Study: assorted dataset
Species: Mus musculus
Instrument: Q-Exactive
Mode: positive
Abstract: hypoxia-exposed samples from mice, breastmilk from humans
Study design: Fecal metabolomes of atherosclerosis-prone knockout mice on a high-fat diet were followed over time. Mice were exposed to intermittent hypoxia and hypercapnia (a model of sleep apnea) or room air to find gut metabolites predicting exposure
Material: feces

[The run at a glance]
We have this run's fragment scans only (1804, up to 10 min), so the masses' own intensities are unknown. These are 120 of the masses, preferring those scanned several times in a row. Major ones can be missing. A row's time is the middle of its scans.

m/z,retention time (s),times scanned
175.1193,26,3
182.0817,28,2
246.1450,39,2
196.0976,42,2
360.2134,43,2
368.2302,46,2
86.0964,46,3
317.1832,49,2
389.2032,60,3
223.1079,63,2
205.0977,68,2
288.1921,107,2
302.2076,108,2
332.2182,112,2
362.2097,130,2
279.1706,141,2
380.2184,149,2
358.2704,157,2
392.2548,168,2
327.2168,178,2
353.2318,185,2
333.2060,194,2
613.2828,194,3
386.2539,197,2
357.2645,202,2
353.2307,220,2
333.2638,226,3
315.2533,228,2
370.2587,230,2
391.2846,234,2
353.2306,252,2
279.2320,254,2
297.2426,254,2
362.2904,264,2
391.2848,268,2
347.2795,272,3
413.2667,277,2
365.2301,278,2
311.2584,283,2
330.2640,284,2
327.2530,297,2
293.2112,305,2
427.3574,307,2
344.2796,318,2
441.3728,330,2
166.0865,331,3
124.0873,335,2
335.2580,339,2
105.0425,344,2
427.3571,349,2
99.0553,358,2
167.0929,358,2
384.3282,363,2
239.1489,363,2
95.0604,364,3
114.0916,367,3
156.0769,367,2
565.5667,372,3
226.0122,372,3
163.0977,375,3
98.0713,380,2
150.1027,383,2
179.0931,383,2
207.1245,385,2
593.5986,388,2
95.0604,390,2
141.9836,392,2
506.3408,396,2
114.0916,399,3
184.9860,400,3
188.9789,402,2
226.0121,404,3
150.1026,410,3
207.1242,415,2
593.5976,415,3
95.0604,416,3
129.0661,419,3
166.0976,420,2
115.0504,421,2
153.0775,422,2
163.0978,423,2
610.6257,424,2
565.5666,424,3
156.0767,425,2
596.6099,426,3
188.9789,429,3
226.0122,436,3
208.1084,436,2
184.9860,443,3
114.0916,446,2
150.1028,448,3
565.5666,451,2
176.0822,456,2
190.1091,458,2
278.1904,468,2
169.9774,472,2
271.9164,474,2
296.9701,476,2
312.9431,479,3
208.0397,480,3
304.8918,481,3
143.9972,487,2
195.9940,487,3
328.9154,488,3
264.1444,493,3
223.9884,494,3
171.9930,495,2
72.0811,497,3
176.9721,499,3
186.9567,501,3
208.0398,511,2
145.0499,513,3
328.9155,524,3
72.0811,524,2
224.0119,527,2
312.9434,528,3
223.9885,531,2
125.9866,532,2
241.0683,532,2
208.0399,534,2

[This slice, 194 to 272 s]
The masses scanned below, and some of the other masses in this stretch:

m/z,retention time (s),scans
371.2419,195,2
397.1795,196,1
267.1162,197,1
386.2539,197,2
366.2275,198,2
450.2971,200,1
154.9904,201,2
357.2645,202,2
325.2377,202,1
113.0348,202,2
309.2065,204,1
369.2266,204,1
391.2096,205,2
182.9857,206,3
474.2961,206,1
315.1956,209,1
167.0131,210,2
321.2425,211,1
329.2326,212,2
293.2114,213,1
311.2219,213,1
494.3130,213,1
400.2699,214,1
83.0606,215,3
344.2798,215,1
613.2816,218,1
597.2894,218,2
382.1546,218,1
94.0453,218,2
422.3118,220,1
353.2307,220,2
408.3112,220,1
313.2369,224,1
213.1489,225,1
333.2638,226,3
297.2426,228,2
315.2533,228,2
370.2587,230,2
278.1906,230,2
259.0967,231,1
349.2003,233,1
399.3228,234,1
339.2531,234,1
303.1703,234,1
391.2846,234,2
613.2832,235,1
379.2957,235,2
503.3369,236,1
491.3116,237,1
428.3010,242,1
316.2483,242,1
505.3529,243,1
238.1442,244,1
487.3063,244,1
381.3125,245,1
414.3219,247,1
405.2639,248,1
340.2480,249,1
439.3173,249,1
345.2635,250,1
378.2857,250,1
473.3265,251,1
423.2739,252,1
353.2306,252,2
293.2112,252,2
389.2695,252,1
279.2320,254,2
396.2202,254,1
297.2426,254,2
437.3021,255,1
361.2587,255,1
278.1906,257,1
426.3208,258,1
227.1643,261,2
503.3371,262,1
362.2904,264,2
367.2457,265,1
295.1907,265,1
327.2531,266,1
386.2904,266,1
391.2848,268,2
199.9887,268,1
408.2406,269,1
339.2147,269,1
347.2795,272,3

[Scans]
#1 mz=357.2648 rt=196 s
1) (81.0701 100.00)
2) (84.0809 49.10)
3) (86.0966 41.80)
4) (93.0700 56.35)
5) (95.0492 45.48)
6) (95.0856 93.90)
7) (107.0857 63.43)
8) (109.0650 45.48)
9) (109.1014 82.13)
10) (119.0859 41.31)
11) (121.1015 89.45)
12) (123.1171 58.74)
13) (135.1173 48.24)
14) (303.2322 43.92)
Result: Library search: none. Candidate ion formulas, none certain: C21H33N4O+, score 0.42. Small ions: 135.1173 C10H15+, 123.1171 C9H15+, 119.0859 C9H11+, 109.1014 C8H13+, 109.0650 C7H9O+, 107.0857 C8H11+, 95.0856 C7H11+, 95.0492 C6H7O+, 93.0700 C7H9+, 86.0966 C5H12N+, 84.0809 C5H10N+, 81.0701 C6H9+. Possible markers: 86.0966 (leucine or isoleucine immonium), 84.0809 (lysine or pipecolate immonium).

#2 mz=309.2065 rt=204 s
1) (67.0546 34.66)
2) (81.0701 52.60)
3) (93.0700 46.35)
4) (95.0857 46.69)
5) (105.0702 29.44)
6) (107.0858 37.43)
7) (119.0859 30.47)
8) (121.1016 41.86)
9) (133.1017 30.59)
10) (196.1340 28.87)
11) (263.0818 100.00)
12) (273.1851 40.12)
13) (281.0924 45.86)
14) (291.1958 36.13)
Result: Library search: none. Formula: undetermined. Mass differences fit H2O to 291.1958, 2 H2O to 273.1851. Small ions: 133.1017 C10H13+, 119.0859 C9H11+, 107.0858 C8H11+, 105.0702 C8H9+, 95.0857 C7H11+, 93.0700 C7H9+, 81.0701 C6H9+, 67.0546 C5H7+.

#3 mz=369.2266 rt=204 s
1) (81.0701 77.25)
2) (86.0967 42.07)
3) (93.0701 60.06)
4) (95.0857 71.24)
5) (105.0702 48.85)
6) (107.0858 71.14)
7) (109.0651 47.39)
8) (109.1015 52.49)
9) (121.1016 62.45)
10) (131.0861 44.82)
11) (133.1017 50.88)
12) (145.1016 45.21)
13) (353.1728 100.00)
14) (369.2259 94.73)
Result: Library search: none. Formula: undetermined. Small ions: 145.1016 C11H13+, 133.1017 C10H13+, 131.0861 C10H11+, 109.1015 C8H13+, 109.0651 C7H9O+, 107.0858 C8H11+, 105.0702 C8H9+, 95.0857 C7H11+, 93.0701 C7H9+, 86.0967 C5H12N+, 81.0701 C6H9+. Possible markers: 86.0967 (leucine or isoleucine immonium).

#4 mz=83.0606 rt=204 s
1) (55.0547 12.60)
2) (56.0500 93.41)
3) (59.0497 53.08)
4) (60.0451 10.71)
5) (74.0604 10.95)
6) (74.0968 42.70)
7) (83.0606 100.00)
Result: [M+H]+ of C4H6N2; best candidate, uncertain: Fomepizole, Cc1cn[nH]c1.

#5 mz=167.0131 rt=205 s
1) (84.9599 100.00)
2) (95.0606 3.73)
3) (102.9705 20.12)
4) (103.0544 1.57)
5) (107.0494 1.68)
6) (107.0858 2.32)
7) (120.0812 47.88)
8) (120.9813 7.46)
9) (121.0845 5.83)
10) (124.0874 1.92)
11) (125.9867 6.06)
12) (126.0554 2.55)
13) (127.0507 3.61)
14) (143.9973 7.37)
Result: Probably not a sample metabolite as such: calcium adduct ion, CaC5H7N2O2+. A better scan would help confirm this. Estimated probability 0.84.

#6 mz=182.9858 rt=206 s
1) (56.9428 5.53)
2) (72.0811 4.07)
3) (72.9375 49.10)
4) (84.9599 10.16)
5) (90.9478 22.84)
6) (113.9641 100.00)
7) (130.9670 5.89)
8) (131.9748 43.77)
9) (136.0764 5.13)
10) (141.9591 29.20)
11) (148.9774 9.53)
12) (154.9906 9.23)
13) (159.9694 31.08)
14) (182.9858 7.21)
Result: Reads as inorganic or metal-containing ion. Estimated probability 0.80.

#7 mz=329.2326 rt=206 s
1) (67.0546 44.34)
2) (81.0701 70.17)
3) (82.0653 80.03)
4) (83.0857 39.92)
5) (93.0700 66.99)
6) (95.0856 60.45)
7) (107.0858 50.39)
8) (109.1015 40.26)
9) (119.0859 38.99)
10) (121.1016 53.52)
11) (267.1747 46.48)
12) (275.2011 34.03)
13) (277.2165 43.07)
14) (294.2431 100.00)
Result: C18H33O5+; most likely C18H32O5 as [M+H]+. No structure assigned. Estimated probability 0.82.
Fragment ions: 67.0546 C5H7+ | 81.0701 C6H9+ | 83.0857 C6H11+ | 93.0700 C7H9+ | 95.0856 C7H11+ | 107.0858 C8H11+ | 109.1015 C8H13+ | 119.0859 C9H11+ | 275.2011 C18H27O2+ (3 H2O lost)

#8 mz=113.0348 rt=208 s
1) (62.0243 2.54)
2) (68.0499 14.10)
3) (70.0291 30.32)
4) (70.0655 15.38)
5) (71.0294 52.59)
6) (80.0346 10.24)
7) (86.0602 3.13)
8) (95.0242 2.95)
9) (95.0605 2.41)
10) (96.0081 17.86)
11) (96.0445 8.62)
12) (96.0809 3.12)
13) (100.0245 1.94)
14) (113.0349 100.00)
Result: Ion formula C4H5N2O2+; adduct and structure open.

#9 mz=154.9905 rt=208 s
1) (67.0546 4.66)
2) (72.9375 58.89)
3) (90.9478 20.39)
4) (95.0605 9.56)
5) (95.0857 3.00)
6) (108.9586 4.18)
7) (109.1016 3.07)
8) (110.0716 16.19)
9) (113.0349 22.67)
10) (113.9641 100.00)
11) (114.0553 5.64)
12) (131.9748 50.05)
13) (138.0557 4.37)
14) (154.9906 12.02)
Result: Probably not a sample metabolite as such: iron adduct ion, FeC4H7N2O+. Estimated probability 0.87.

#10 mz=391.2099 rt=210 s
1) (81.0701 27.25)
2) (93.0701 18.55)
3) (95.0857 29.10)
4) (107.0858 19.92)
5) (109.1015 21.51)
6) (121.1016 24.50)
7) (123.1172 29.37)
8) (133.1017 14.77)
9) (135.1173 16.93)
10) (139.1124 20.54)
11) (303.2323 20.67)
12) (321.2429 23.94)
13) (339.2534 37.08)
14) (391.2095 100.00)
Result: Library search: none. Formula: undetermined. Small ions: 139.1124 C9H15O+, 135.1173 C10H15+, 133.1017 C10H13+, 123.1172 C9H15+, 109.1015 C8H13+, 107.0858 C8H11+, 95.0857 C7H11+, 93.0701 C7H9+, 81.0701 C6H9+.

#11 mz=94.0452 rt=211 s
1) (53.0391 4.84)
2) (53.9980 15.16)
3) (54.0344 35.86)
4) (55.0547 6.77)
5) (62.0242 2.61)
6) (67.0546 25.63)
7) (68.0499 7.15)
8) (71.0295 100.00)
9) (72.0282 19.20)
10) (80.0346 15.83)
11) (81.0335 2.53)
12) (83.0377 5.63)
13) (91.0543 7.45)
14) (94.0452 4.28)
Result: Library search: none. Formula: undetermined.

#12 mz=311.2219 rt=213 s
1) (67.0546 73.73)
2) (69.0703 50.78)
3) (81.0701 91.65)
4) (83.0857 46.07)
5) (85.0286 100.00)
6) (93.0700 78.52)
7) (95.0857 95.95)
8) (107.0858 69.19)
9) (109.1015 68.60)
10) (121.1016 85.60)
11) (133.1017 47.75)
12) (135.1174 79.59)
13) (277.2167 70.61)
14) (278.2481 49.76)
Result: Elutes with scan 7, and the two masses fit one molecule, C18H32O5, as [M+H]+ there and [M+H-H2O]+ here. Without that clue: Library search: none. Formula: undetermined. Small ions: 135.1174 C10H15+, 133.1017 C10H13+, 109.1015 C8H13+, 107.0858 C8H11+, 95.0857 C7H11+, 93.0700 C7H9+, 85.0286 C4H5O2+, 83.0857 C6H11+, 81.0701 C6H9+, 69.0703 C5H9+, 67.0546 C5H7+.

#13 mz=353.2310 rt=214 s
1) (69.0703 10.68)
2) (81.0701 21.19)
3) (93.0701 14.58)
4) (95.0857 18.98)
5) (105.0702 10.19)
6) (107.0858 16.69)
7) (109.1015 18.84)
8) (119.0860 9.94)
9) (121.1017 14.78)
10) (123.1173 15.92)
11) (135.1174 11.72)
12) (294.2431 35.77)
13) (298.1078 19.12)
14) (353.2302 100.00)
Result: Ion formula probably C18H34NaO5+. Estimated probability 0.76.
Fragment ions: 69.0703 C5H9+ | 81.0701 C6H9+ | 93.0701 C7H9+ | 95.0857 C7H11+ | 105.0702 C8H9+ | 107.0858 C8H11+ | 109.1015 C8H13+ | 119.0860 C9H11+ | 123.1173 C9H15+ | 135.1174 C10H15+ | 353.2302 C18H34NaO5+ precursor

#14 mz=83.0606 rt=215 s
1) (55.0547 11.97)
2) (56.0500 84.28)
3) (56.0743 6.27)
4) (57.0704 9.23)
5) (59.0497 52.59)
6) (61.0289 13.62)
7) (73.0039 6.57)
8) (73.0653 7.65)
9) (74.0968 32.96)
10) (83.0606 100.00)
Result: [M+H]+ of C4H6N2; best candidate, uncertain: Fomepizole, Cc1cn[nH]c1.

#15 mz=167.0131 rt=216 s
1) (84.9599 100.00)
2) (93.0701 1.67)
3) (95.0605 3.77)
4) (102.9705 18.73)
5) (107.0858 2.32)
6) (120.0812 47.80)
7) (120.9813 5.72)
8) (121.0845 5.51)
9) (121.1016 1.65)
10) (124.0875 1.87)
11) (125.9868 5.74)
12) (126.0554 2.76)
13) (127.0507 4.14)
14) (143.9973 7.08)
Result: Probably not a sample metabolite as such: calcium adduct ion, CaC5H7N2O2+. A better scan would help confirm this. Estimated probability 0.84.

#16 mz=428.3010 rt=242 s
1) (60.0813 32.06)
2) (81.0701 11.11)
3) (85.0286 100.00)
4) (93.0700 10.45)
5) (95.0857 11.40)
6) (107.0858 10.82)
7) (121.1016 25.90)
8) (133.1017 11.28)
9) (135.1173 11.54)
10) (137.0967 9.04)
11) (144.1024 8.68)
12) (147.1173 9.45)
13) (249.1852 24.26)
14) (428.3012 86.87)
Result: CAR 16:2;O2, C23H41NO6, [M+H]+; acylcarnitine by its class-specific fragments.
Fragment ions: 60.0813 C3H10N+ | 81.0701 C6H9+ | 85.0286 C4H5O2+ | 93.0700 C7H9+ | 95.0857 C7H11+ | 107.0858 C8H11+ | 133.1017 C10H13+ | 135.1173 C10H15+ | 137.0967 C9H13O+ | 144.1024 C7H14NO2+ | 147.1173 C11H15+ | 249.1852 C16H25O2+ | 428.3012 C23H42NO6+ precursor

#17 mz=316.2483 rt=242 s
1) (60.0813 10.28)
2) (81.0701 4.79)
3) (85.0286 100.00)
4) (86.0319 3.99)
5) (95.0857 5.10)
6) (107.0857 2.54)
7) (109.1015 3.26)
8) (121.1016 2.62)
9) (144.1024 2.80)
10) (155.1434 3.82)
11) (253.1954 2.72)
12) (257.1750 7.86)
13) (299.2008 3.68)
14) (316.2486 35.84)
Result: Fragments are those of a acylcarnitine. Mass fits CAR 10:0, C17H33NO4, as [M+H]+. The spectrum gives chain length, not branching or attachment site.
Fragment ions: 60.0813 C3H10N+ | 81.0701 C6H9+ | 85.0286 C4H5O2+ | 95.0857 C7H11+ | 257.1750 C14H25O4+ (C3H9N lost) | 316.2486 C17H34NO4+ precursor

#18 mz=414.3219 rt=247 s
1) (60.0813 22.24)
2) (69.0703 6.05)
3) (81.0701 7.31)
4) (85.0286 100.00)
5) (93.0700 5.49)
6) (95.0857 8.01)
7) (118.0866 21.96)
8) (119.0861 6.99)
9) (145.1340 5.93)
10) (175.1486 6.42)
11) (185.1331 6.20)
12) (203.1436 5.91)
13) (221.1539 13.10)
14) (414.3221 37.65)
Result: CAR 16:1;O, C23H43NO5, [M+H]+; acylcarnitine by its class-specific fragments.
Fragment ions: 60.0813 C3H10N+ | 69.0703 C5H9+ | 81.0701 C6H9+ | 85.0286 C4H5O2+ | 93.0700 C7H9+ | 95.0857 C7H11+ | 118.0866 C5H12NO2+ | 119.0861 C9H11+ | 175.1486 C13H19+ | 185.1331 C14H17+ | 203.1436 C14H19O+ | 221.1539 C14H21O2+ | 414.3221 C23H44NO5+ precursor

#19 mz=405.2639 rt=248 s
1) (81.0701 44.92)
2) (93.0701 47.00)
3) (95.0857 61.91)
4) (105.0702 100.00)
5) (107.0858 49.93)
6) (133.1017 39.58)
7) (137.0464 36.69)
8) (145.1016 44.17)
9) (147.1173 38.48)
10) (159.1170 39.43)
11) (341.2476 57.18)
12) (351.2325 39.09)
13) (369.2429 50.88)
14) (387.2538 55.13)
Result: Level 3: related to the [M+H-H2O]+ ion of cholic acid, CC(CCC(=O)O)C1CCC2C3C(O)CC4CC(O)CCC4(C)C3CC(O)C12C, with +O -H2 (+13.9793 Da). Ion formula C24H37O5+. The scaffold is a hypothesis.
Fragment ions: 81.0701 C6H9+ | 93.0701 C7H9+ | 95.0857 C7H11+ | 105.0702 C8H9+ | 107.0858 C8H11+ | 133.1017 C10H13+ | 145.1016 C11H13+ | 147.1173 C11H15+ | 159.1170 C12H15+ | 351.2325 C24H31O2+ (3 H2O lost) | 369.2429 C24H33O3+ (2 H2O lost) | 387.2538 C24H35O4+ (H2O lost)

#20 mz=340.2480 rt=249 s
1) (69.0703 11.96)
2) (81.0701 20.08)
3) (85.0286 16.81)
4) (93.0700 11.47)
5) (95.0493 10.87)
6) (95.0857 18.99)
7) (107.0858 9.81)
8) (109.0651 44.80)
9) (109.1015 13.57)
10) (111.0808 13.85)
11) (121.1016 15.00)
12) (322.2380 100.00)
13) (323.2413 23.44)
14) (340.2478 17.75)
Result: C19H34NO4+; most likely C19H33NO4 as [M+H]+. No structure assigned. Estimated probability 0.89.
Fragment ions: 69.0703 C5H9+ | 81.0701 C6H9+ | 85.0286 C4H5O2+ | 93.0700 C7H9+ | 95.0493 C6H7O+ | 95.0857 C7H11+ | 107.0858 C8H11+ | 109.0651 C7H9O+ | 109.1015 C8H13+ | 111.0808 C7H11O+ | 322.2380 C19H32NO3+ (H2O lost) | 340.2478 C19H34NO4+ precursor

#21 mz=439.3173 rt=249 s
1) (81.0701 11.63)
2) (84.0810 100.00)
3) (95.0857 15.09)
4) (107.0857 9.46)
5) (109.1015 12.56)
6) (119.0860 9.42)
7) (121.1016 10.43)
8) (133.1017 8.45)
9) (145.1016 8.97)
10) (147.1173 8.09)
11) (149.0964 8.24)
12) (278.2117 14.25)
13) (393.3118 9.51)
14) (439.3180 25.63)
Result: The ion is best explained as C24H43N2O5+.
Fragment ions: 81.0701 C6H9+ | 84.0810 C5H10N+ | 95.0857 C7H11+ | 107.0857 C8H11+ | 109.1015 C8H13+ | 119.0860 C9H11+ | 133.1017 C10H13+ | 145.1016 C11H13+ | 147.1173 C11H15+ | 149.0964 C10H13O+ | 278.2117 C17H28NO2+ | 393.3118 C23H41N2O3+ (CH2O2 lost) | 439.3180 C24H43N2O5+ precursor

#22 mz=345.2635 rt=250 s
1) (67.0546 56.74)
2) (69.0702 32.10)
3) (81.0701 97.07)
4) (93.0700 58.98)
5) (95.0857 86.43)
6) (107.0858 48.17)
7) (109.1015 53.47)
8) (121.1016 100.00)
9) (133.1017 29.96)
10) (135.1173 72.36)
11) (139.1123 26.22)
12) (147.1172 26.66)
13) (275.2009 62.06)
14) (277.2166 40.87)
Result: C19H37O5+; most likely C19H36O5 as [M+H]+. No structure assigned. Estimated probability 0.98. Class: Fatty Acyls.
Fragment ions: 67.0546 C5H7+ | 69.0702 C5H9+ | 81.0701 C6H9+ | 93.0700 C7H9+ | 95.0857 C7H11+ | 107.0858 C8H11+ | 109.1015 C8H13+ | 133.1017 C10H13+ | 135.1173 C10H15+ | 139.1123 C9H15O+ | 147.1172 C11H15+ | 275.2009 C18H27O2+ | 277.2166 C18H29O2+

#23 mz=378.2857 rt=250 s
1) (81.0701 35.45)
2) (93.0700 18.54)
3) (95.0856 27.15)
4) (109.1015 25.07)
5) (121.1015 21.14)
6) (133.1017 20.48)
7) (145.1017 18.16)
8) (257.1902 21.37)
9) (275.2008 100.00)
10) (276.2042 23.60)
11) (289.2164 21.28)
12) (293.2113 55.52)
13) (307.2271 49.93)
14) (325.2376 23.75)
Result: C19H40NO6+; most likely C19H36O6 as [M+NH4]+. No structure assigned. Estimated probability 0.97. Class: Fatty Acyls.
Fragment ions: 81.0701 C6H9+ | 93.0700 C7H9+ | 95.0856 C7H11+ | 109.1015 C8H13+ | 133.1017 C10H13+ | 145.1017 C11H13+ | 275.2008 C18H27O2+ | 289.2164 C19H29O2+ | 293.2113 C18H29O3+ | 307.2271 C19H31O3+ | 325.2376 C19H33O4+ (2 H2O + NH3 lost)

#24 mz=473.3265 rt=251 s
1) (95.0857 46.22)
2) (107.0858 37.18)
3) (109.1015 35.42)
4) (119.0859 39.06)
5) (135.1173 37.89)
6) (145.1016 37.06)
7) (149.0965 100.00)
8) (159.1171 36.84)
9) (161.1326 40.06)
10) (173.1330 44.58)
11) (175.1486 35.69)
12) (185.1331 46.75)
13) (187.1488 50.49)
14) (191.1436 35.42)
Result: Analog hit: Asiatic Acid | CC1CCC2(C(=O)O)CCC3(C)C(=CCC4C5(C)CC(O)C(O)C(C)(CO)C5CCC43C)C2C1C | [M+H-H2O]+ | delta +1.9793 | +O -CH2. Ion formula C29H45O5+. The link is tentative.
Fragment ions: 95.0857 C7H11+ | 107.0858 C8H11+ | 109.1015 C8H13+ | 119.0859 C9H11+ | 135.1173 C10H15+ | 145.1016 C11H13+ | 149.0965 C10H13O+ | 159.1171 C12H15+ | 161.1326 C12H17+ | 173.1330 C13H17+ | 175.1486 C13H19+ | 187.1488 C14H19+ | 191.1436 C13H19O+

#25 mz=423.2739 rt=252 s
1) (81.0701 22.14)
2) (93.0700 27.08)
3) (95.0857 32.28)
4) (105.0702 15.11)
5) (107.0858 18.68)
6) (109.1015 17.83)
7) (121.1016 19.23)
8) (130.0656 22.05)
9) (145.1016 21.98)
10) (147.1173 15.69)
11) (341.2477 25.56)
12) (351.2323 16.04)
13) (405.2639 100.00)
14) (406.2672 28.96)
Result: Ion formula C24H39O6+; adduct and structure open. Estimated probability 0.97.
Fragment ions: 81.0701 C6H9+ | 93.0700 C7H9+ | 95.0857 C7H11+ | 105.0702 C8H9+ | 107.0858 C8H11+ | 109.1015 C8H13+ | 145.1016 C11H13+ | 147.1173 C11H15+ | 341.2477 C23H33O2+ | 351.2323 C24H31O2+ | 405.2639 C24H37O5+ (H2O lost)

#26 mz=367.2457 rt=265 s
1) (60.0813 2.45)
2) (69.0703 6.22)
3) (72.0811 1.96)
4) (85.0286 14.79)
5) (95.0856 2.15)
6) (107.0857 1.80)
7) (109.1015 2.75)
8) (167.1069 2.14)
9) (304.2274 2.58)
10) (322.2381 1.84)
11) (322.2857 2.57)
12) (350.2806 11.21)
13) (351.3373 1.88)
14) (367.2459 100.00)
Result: Ion formula probably C19H36NaO5+. Estimated probability 0.76.
Ranked candidates for C19H36O5 [M+Na]+: bempedoic acid, CC(C)(CCCCCC(O)CCCCCC(C)(C)C(=O)O)C(=O)O, p=0.26 | other, p=0.74
Fragment ions: 69.0703 C5H9+ | 85.0286 C4H5O2+ | 95.0856 C7H11+ | 107.0857 C8H11+ | 109.1015 C8H13+ | 167.1069 C10H15O2+ | 367.2459 C19H36NaO5+ precursor

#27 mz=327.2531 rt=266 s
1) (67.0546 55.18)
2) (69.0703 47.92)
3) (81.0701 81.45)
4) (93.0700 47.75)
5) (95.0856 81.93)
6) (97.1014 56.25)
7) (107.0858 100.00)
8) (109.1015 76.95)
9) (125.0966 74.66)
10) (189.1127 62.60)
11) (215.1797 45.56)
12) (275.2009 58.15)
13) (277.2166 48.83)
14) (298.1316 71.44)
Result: C19H35O4+; most likely C19H34O4 as [M+H]+. No structure assigned. Estimated probability 0.84.
Fragment ions: 67.0546 C5H7+ | 69.0703 C5H9+ | 81.0701 C6H9+ | 93.0700 C7H9+ | 95.0856 C7H11+ | 97.1014 C7H13+ | 107.0858 C8H11+ | 109.1015 C8H13+ | 125.0966 C8H13O+ | 189.1127 C9H17O4+ | 215.1797 C16H23+ | 275.2009 C18H27O2+ | 277.2166 C18H29O2+

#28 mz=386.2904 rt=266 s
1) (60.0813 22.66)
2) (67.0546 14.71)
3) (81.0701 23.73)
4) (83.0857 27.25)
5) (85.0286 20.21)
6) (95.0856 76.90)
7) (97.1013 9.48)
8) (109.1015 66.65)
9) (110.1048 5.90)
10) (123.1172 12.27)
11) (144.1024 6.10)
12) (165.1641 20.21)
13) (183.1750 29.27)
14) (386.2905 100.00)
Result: C21H40NO5+; most likely C21H39NO5 as [M+H]+. No structure assigned. Estimated probability 0.84.
Fragment ions: 60.0813 C3H10N+ | 67.0546 C5H7+ | 81.0701 C6H9+ | 83.0857 C6H11+ | 85.0286 C4H5O2+ | 95.0856 C7H11+ | 97.1013 C7H13+ | 109.1015 C8H13+ | 123.1172 C9H15+ | 144.1024 C7H14NO2+ | 165.1641 C12H21+ | 183.1750 C12H23O+ | 386.2905 C21H40NO5+ precursor

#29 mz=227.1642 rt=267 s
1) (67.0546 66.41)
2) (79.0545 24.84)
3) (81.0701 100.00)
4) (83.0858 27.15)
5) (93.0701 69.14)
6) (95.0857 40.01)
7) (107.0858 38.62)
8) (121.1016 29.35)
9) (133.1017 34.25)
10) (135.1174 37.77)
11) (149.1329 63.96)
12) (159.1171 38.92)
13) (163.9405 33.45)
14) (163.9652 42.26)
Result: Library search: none. Formula: undetermined. Small ions: 149.1329 C11H17+, 135.1174 C10H15+, 107.0858 C8H11+, 95.0857 C7H11+, 93.0701 C7H9+, 83.0858 C6H11+, 81.0701 C6H9+, 79.0545 C6H7+, 67.0546 C5H7+.

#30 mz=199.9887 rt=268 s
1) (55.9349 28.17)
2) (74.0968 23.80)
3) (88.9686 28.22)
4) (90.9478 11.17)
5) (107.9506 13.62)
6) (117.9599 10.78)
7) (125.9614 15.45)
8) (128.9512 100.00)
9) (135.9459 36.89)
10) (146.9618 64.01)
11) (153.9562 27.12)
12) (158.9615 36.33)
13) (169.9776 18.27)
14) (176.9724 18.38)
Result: Reads as inorganic or metal-containing ion. Estimated probability 0.80.

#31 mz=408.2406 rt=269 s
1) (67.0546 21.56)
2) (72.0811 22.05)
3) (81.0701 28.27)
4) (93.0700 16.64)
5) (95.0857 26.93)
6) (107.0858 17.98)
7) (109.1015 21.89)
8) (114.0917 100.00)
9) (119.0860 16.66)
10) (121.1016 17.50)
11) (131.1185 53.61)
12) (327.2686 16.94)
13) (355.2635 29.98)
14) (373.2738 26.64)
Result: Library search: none. Formula: undetermined. Small ions: 131.1185 C6H15N2O+, 119.0860 C9H11+, 114.0917 C6H12NO+, 109.1015 C8H13+, 107.0858 C8H11+, 95.0857 C7H11+, 93.0700 C7H9+, 81.0701 C6H9+, 72.0811 C4H10N+, 67.0546 C5H7+.

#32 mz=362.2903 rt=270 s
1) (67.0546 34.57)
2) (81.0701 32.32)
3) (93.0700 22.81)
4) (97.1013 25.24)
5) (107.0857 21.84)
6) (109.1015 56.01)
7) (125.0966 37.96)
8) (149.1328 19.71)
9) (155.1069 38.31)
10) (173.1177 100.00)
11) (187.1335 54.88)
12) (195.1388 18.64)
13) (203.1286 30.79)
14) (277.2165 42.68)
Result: C19H40NO5+; most likely C19H36O5 as [M+NH4]+. No structure assigned. Estimated probability 0.98. Class: Fatty Acyls.
Fragment ions: 67.0546 C5H7+ | 81.0701 C6H9+ | 93.0700 C7H9+ | 97.1013 C7H13+ | 107.0857 C8H11+ | 109.1015 C8H13+ | 125.0966 C8H13O+ | 149.1328 C11H17+ | 155.1069 C9H15O2+ | 173.1177 C9H17O3+ | 187.1335 C10H19O3+ | 195.1388 C12H19O2+ | 203.1286 C10H19O4+ | 277.2165 C18H29O2+

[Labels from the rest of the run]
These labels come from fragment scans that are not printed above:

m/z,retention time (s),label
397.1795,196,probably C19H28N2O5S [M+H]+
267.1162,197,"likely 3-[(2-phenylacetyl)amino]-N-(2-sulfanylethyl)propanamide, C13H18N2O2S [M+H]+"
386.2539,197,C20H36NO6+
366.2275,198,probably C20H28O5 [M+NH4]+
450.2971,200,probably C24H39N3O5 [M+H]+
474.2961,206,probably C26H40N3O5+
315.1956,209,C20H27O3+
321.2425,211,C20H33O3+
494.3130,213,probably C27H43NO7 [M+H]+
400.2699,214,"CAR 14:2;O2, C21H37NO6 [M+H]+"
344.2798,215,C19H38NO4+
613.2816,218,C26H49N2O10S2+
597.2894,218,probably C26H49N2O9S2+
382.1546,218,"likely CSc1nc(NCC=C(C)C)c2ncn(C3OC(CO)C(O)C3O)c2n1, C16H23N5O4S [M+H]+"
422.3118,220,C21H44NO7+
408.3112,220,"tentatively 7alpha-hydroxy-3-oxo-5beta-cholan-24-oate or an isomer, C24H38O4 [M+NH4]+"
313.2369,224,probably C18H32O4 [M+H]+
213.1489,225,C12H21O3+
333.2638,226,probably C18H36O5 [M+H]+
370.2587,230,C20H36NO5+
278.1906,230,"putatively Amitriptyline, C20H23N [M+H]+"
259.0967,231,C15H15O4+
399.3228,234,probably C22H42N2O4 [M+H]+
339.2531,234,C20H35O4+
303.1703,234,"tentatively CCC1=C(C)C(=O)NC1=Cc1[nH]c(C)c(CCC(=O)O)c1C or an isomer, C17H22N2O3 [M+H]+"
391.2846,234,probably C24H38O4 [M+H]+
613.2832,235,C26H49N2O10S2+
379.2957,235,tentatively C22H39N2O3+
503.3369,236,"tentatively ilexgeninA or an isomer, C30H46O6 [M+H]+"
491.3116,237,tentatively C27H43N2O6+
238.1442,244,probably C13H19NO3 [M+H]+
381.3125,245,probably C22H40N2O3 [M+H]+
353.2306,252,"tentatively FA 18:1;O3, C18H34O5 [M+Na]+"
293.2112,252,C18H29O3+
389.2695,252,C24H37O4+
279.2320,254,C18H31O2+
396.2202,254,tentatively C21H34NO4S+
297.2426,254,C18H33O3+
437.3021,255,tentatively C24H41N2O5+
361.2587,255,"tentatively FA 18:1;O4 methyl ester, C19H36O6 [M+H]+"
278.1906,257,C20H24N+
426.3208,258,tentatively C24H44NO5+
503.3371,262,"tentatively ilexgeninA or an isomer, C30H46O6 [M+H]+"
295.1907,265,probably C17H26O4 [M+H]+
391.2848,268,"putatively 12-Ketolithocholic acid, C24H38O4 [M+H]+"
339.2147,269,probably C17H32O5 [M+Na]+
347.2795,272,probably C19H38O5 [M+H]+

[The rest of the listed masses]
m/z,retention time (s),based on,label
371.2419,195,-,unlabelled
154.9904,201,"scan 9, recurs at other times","probably an iron adduct ion (perhaps background, or a peak's tail)"
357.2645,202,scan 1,unlabelled
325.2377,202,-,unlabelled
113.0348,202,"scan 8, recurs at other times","probably C4H5N2O2+ (perhaps background, or a peak's tail)"
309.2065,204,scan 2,unlabelled
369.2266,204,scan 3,unlabelled
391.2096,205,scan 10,unlabelled
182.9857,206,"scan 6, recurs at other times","probably an inorganic or metal-containing ion (perhaps background, or a peak's tail)"
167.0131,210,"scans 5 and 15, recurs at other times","probably a calcium adduct ion (perhaps background, or a peak's tail)"
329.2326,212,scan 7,probably C18H32O5 [M+H]+
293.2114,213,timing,probably [M+H-2H2O]+ of the molecule that gives 329.2326 (C18H32O5)
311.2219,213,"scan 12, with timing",probably [M+H-H2O]+ of the molecule that gives 329.2326 (C18H32O5)
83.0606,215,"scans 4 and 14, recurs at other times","tentatively Fomepizole, C4H6N2 [M+H]+ (perhaps background, or a peak's tail)"
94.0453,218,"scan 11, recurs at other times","unlabelled (perhaps background, or a peak's tail)"
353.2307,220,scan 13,tentatively C18H34NaO5+
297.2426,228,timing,probably [M+H-2H2O]+ of the molecule that gives 333.2638 (C18H36O5)
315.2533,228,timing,probably [M+H-H2O]+ of the molecule that gives 333.2638 (C18H36O5)
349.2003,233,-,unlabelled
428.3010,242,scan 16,"CAR 16:2;O2, C23H41NO6 [M+H]+"
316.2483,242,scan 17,"CAR 10:0, C17H33NO4 [M+H]+"
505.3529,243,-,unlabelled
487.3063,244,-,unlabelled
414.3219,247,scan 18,"CAR 16:1;O, C23H43NO5 [M+H]+"
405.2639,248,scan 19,C24H37O5+
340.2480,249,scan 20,probably C19H33NO4 [M+H]+
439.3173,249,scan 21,C24H43N2O5+
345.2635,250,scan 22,probably C19H36O5 [M+H]+
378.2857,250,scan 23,probably C19H36O6 [M+NH4]+
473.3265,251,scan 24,C29H45O5+
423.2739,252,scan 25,C24H39O6+
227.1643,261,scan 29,unlabelled
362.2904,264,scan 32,probably C19H36O5 [M+NH4]+
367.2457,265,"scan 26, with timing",probably [M+Na]+ of the molecule that gives 362.2904 (C19H36O5)
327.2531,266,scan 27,probably C19H34O4 [M+H]+
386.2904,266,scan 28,probably C21H39NO5 [M+H]+
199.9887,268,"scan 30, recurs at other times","probably an inorganic or metal-containing ion (perhaps background, or a peak's tail)"
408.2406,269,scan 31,unlabelled

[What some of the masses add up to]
- At 212 s, 3 masses probably come from one molecule, C18H32O5: 329.2326 [M+H]+, 311.2219 [M+H-H2O]+ and 293.2114 [M+H-2H2O]+.
- At 226 s, 3 masses probably come from one molecule, C18H36O5: 333.2638 [M+H]+, 315.2533 [M+H-H2O]+ and 297.2426 [M+H-2H2O]+.
- At 264 s, 2 masses probably come from one molecule, C19H36O5: 362.2904 [M+NH4]+ and 367.2457 [M+Na]+.